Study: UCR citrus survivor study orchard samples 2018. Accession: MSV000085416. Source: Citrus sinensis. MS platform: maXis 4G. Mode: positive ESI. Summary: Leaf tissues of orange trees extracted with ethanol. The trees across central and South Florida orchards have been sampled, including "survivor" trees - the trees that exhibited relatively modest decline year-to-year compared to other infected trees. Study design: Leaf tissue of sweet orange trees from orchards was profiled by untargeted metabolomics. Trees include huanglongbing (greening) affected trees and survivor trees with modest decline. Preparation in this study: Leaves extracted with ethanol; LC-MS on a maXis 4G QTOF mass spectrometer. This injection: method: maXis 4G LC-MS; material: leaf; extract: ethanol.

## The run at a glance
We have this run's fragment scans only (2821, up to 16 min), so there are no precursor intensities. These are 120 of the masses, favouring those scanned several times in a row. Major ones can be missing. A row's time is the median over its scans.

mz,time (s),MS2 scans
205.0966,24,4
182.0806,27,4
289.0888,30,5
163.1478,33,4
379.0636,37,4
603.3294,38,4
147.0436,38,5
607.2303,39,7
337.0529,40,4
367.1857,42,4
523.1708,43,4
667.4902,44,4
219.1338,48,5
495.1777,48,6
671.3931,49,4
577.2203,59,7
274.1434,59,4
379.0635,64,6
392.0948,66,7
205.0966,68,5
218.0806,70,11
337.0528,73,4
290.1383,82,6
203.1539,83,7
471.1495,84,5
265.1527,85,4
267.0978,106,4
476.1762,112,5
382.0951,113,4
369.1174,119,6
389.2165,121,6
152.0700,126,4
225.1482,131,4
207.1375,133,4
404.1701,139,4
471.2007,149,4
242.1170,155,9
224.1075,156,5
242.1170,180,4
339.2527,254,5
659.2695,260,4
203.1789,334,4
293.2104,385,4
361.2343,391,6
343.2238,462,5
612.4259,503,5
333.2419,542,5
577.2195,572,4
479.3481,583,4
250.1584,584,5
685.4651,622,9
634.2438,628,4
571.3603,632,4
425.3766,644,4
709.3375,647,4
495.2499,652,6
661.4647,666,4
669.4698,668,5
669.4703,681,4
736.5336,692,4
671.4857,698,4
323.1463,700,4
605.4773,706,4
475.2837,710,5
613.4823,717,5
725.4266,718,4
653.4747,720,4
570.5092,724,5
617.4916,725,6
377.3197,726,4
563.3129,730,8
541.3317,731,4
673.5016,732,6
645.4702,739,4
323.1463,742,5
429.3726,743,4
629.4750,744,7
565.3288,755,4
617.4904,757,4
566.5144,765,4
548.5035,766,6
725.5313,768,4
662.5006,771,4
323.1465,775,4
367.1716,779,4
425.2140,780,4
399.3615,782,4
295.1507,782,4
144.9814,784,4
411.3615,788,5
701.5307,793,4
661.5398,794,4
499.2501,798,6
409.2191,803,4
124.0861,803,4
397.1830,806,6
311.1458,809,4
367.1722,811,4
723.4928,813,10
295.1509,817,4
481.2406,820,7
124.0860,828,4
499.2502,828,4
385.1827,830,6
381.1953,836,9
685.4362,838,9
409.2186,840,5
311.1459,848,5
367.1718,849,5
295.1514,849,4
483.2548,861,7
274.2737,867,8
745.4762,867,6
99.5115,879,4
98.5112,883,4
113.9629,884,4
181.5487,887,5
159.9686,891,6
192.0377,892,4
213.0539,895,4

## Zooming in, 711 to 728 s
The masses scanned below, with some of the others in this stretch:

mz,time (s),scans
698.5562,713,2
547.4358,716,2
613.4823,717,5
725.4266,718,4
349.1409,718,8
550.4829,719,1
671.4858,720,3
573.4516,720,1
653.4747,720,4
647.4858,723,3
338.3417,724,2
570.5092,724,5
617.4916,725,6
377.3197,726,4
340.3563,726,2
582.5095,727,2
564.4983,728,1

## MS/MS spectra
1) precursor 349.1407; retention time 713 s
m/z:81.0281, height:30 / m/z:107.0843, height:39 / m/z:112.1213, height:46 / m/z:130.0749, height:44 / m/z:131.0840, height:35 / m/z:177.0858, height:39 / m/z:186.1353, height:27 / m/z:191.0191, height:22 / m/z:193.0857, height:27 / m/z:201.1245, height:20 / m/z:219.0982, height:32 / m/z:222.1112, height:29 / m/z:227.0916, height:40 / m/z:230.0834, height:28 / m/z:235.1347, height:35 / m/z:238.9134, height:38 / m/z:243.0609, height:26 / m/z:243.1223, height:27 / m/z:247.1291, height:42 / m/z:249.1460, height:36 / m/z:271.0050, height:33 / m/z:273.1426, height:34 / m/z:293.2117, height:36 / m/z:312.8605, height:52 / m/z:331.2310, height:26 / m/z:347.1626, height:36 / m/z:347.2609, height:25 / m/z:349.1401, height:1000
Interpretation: Tentative composition C20H22NaO4+. This ion alone may not settle the call.

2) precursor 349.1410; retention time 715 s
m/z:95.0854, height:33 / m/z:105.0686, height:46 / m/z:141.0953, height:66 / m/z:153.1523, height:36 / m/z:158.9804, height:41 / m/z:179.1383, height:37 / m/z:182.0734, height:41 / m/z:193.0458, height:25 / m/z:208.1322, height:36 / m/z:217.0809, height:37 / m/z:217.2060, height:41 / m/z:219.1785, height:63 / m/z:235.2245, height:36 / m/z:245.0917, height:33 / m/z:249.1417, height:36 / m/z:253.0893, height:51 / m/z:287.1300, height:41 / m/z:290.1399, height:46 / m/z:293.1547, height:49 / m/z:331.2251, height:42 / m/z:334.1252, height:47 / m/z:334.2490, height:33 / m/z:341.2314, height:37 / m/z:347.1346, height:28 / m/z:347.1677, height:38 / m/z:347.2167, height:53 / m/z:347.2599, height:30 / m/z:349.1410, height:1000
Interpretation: Ion formula C20H22NaO4+; adduct and structure open. This ion alone may not settle the call.

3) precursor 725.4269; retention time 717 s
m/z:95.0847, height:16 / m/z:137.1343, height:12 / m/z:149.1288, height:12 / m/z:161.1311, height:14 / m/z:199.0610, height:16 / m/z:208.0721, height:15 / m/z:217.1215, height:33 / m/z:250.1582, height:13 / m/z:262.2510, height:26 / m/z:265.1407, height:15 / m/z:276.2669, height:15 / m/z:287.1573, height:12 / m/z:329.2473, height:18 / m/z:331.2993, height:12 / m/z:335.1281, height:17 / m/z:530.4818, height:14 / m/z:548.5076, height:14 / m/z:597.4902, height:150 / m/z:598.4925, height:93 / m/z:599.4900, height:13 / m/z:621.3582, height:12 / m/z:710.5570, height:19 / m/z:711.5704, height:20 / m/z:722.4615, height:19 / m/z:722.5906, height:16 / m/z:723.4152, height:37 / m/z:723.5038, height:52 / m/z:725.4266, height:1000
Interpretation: Tentative composition C42H61O10+. A better scan would help confirm this.

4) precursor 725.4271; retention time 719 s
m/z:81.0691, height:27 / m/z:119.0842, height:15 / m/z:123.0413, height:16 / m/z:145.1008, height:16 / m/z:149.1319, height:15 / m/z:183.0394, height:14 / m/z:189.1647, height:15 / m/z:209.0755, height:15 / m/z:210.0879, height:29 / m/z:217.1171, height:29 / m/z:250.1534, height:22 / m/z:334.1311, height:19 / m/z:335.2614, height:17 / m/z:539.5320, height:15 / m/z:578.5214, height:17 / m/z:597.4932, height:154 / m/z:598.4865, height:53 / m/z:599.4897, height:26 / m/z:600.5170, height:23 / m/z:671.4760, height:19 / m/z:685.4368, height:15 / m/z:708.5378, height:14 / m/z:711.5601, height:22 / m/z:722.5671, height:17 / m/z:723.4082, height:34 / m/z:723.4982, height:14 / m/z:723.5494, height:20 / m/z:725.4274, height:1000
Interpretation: Small ions: 149.1319 C11H17+, 145.1008 C11H13+, 119.0842 C9H11+, 81.0691 C6H9+. No confident formula. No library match.

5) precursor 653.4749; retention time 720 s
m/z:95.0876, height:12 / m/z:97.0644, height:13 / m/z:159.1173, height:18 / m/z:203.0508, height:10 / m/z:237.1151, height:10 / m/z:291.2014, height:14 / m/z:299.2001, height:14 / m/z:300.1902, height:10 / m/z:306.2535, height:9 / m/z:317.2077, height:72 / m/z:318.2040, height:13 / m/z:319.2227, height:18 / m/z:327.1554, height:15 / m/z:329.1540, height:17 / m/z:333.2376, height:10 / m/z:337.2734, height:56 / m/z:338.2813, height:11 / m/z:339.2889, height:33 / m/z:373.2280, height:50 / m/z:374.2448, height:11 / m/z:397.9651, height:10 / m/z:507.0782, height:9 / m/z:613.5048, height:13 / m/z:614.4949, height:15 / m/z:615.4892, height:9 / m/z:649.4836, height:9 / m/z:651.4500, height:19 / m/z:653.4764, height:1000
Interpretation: Small ions: 97.0644 C6H9O+. No confident formula. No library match.

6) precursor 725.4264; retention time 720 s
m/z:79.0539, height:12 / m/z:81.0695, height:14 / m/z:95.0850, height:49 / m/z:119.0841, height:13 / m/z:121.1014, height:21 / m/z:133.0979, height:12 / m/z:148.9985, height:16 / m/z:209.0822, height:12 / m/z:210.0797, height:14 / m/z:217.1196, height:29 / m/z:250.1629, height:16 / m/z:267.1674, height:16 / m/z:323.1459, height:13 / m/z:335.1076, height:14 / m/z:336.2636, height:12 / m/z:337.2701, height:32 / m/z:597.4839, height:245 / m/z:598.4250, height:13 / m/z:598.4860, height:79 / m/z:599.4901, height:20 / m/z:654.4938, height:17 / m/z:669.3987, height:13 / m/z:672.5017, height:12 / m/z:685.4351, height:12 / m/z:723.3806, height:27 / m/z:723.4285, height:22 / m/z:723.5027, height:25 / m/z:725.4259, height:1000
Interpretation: Tentative composition C42H61O10+. A better scan would help confirm this.

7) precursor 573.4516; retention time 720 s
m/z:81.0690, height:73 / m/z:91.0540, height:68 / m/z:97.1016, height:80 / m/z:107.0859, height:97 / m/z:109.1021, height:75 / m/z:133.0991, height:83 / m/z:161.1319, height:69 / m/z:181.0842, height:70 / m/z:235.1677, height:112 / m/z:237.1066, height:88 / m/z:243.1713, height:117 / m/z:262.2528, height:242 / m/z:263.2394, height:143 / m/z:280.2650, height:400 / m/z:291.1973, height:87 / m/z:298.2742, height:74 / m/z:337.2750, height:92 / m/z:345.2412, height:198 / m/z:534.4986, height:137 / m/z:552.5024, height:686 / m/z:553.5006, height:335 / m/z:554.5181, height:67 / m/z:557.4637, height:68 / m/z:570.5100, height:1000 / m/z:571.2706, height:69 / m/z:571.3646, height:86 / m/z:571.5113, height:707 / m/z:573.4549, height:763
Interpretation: Small ions: 161.1319 C12H17+, 91.0540 C7H7+, 81.0690 C6H9+. No confident formula. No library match.

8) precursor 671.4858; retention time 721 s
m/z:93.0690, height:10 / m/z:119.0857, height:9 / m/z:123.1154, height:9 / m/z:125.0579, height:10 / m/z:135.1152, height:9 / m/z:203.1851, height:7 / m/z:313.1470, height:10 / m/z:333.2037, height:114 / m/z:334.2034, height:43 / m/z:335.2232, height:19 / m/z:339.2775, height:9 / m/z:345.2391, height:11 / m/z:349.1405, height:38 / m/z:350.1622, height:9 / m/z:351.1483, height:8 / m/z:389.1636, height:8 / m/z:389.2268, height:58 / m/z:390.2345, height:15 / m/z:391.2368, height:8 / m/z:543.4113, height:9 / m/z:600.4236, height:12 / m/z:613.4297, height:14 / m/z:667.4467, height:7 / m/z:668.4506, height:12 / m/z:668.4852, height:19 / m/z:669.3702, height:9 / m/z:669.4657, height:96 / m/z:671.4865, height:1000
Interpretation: Small ions: 119.0857 C9H11+, 93.0690 C7H9+. No confident formula. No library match.

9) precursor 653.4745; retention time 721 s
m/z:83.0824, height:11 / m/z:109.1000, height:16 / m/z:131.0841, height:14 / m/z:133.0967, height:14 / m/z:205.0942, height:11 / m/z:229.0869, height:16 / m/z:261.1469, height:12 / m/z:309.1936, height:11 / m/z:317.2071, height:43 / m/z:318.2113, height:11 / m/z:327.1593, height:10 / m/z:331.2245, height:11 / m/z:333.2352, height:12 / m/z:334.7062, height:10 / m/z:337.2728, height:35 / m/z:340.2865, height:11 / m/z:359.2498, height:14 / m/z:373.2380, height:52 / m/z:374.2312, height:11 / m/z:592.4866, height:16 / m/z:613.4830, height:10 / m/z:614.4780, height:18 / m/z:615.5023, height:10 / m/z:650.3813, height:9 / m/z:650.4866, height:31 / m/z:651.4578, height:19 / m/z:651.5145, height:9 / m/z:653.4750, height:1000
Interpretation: Small ions: 133.0967 C5H13N2O2+, 109.1000 C8H13+. No confident formula. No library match.

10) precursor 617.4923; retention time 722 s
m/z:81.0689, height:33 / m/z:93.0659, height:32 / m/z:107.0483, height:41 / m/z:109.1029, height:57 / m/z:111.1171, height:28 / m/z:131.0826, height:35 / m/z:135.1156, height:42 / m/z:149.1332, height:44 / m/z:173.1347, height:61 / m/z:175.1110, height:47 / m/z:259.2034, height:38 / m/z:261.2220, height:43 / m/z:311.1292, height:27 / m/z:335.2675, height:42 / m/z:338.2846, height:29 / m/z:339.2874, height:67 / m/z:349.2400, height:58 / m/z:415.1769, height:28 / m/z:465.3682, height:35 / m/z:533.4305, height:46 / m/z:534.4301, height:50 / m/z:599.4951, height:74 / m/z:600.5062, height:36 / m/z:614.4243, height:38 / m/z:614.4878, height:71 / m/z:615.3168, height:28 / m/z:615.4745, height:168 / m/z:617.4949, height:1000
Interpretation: Small ions: 135.1156 C10H15+, 111.1171 C8H15+, 81.0689 C6H9+. No confident formula. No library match.

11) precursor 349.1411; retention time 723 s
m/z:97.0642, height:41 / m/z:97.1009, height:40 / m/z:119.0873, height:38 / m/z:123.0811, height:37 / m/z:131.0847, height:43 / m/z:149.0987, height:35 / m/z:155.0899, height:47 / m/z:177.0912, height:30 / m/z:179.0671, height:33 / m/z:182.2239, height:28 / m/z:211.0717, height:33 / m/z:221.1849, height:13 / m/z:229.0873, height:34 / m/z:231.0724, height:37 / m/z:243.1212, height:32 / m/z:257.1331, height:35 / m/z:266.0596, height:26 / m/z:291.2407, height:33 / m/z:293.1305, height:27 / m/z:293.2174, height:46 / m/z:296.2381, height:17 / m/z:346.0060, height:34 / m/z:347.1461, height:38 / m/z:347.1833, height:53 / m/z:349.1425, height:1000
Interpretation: Small ions: 131.0847 C10H11+, 97.1009 C7H13+, 97.0642 C6H9O+. No confident formula. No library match.

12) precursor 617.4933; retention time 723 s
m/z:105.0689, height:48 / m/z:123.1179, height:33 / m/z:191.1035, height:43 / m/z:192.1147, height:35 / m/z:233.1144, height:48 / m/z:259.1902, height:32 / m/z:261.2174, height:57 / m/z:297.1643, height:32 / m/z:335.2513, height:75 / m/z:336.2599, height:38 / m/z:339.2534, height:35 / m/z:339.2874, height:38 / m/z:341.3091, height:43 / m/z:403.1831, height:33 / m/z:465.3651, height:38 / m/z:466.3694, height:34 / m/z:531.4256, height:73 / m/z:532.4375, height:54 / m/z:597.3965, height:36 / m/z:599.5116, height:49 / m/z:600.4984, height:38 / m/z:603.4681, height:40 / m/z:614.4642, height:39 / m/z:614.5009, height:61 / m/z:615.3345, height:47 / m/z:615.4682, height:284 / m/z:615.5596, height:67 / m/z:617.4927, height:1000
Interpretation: Small ions: 105.0689 C8H9+. No confident formula. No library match.

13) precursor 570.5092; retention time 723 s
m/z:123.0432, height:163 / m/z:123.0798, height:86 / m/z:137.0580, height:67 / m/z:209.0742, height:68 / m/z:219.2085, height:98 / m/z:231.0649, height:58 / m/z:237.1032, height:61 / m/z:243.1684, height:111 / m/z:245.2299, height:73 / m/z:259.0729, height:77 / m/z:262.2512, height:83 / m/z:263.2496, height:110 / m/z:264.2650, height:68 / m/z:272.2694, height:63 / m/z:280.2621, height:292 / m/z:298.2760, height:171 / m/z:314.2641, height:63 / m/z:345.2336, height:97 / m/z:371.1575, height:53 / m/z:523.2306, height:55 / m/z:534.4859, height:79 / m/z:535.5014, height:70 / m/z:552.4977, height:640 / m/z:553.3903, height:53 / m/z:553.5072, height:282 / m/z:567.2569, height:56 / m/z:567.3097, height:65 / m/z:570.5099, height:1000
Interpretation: A weak lead: Cer 34:1;O4, C34H67NO5, [M+H]+.

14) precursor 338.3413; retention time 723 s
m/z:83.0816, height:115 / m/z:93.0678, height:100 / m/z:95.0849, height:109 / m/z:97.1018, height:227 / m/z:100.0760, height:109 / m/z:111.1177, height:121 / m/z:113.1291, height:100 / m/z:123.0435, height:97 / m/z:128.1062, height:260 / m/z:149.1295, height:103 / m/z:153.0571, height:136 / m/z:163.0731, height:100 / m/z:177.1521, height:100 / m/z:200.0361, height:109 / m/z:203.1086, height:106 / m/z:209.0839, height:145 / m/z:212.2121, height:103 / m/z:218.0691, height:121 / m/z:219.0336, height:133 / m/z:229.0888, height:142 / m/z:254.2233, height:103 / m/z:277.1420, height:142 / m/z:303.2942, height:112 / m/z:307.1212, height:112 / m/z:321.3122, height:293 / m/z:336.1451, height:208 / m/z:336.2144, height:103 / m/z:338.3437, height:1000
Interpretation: Small ions: 123.0435 C7H7O2+, 95.0849 C7H11+. No confident formula. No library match.

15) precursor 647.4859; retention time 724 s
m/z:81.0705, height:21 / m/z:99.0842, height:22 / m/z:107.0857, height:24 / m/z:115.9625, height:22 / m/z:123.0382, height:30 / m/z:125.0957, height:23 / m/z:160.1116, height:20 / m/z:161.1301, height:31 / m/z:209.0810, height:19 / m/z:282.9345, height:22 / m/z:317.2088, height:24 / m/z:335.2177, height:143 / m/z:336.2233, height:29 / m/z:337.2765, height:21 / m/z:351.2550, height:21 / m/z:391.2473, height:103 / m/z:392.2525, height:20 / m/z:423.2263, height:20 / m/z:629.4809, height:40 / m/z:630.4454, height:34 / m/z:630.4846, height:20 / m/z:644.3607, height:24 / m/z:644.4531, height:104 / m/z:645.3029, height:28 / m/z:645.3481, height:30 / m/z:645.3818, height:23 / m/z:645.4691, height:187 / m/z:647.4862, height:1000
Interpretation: Tentative composition C39H67O7+.

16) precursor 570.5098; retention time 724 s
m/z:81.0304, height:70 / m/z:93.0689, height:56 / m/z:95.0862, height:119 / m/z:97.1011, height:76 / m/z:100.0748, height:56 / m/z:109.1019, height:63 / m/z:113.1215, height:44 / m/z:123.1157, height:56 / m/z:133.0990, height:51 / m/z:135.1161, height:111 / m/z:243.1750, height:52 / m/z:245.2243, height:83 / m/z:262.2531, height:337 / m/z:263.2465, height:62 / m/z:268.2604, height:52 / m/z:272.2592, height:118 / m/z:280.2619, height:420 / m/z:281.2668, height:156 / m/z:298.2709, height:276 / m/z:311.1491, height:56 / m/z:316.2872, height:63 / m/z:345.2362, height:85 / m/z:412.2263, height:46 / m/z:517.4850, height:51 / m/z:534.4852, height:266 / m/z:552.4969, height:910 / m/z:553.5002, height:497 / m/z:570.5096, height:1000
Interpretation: C34H68NO5+; most likely C34H67NO5 as [M+H]+. No structure assigned. Confidence 0.92. Class: Sphingolipids. A better scan would help confirm this.
Peak formulas, by exact mass: 93.0689 C7H9+; 97.1011 C7H13+; 100.0748 C5H10NO+; 123.1157 C9H15+; 135.1161 C10H15+; 245.2243 C18H29+; 280.2619 C18H34NO+; 534.4852 C34H64NO3+ loss of 2 H2O; 552.4969 C34H66NO4+ loss of H2O; 570.5096 C34H68NO5+ precursor

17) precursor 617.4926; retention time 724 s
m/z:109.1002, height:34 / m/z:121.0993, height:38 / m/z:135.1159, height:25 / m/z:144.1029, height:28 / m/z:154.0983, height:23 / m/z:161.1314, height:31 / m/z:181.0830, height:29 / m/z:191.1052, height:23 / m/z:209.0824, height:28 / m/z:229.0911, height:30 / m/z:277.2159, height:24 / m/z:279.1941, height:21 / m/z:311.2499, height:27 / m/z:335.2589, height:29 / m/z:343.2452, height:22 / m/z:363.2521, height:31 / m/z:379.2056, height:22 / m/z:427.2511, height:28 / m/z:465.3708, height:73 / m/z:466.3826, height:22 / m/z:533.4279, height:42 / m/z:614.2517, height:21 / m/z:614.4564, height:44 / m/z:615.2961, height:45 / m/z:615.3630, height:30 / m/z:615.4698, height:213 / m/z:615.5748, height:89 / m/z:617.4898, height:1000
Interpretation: Small ions: 161.1314 C12H17+, 135.1159 C10H15+, 109.1002 C8H13+. No confident formula. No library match.

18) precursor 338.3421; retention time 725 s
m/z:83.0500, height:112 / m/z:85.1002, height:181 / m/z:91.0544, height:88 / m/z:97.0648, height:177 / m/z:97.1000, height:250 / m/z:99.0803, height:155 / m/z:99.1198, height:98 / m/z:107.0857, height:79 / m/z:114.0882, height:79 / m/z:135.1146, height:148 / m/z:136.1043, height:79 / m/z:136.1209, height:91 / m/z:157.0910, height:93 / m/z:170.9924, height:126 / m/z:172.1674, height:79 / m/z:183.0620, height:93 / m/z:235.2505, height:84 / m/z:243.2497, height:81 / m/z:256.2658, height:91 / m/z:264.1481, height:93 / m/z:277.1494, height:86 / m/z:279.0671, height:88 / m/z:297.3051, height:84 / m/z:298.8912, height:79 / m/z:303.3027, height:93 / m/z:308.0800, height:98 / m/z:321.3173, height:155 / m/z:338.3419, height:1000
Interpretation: Tentative composition C22H44NO+. A better scan would help confirm this.

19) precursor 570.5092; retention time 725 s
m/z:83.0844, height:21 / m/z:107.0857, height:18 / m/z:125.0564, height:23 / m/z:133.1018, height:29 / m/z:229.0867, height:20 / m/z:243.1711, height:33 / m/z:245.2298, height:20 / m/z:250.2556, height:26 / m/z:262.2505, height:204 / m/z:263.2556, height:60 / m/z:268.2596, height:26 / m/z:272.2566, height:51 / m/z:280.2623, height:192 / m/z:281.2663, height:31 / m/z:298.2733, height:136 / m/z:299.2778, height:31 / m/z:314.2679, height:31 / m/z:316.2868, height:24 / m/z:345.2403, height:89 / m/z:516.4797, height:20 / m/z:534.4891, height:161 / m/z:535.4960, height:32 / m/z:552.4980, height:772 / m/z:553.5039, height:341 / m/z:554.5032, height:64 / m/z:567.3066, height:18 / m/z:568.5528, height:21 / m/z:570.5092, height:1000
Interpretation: C34H68NO5+; most likely C34H67NO5 as [M+H]+. No structure assigned. Confidence 0.98. Class: Sphingolipids.
Peak formulas, by exact mass: 262.2505 C18H32N+; 272.2566 C16H34NO2+; 280.2623 C18H34NO+; 298.2733 C18H36NO2+; 552.4980 C34H66NO4+ loss of H2O; 570.5092 C34H68NO5+ precursor

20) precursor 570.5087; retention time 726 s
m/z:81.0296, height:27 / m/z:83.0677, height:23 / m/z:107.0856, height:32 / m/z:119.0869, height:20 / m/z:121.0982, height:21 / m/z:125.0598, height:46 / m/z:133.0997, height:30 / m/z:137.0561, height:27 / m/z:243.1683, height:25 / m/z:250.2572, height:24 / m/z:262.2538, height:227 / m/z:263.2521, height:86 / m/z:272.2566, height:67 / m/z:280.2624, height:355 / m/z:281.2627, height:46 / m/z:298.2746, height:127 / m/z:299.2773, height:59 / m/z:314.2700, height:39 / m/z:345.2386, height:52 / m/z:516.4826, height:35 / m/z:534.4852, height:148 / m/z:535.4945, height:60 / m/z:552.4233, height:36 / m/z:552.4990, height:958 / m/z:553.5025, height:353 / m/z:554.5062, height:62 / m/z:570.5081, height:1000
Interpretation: Ion formula C34H68NO5+; adduct and structure open. A better scan would help confirm this.

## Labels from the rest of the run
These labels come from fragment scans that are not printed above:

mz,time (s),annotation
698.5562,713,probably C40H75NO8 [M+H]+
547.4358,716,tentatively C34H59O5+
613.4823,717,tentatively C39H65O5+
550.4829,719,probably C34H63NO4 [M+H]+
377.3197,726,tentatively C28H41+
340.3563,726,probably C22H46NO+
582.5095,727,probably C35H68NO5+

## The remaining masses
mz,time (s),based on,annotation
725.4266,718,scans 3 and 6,tentatively C42H61O10+
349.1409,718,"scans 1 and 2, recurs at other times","tentatively C20H22NaO4+ (perhaps background, or a peak's tail)"
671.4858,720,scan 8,no label
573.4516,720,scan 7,no label
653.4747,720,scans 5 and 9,no label
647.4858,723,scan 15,tentatively C39H67O7+
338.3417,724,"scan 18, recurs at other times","tentatively C22H44NO+ (perhaps background, or a peak's tail)"
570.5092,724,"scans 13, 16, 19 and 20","tentatively Cer 34:1;O4, C34H67NO5 [M+H]+"
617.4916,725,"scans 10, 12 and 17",no label
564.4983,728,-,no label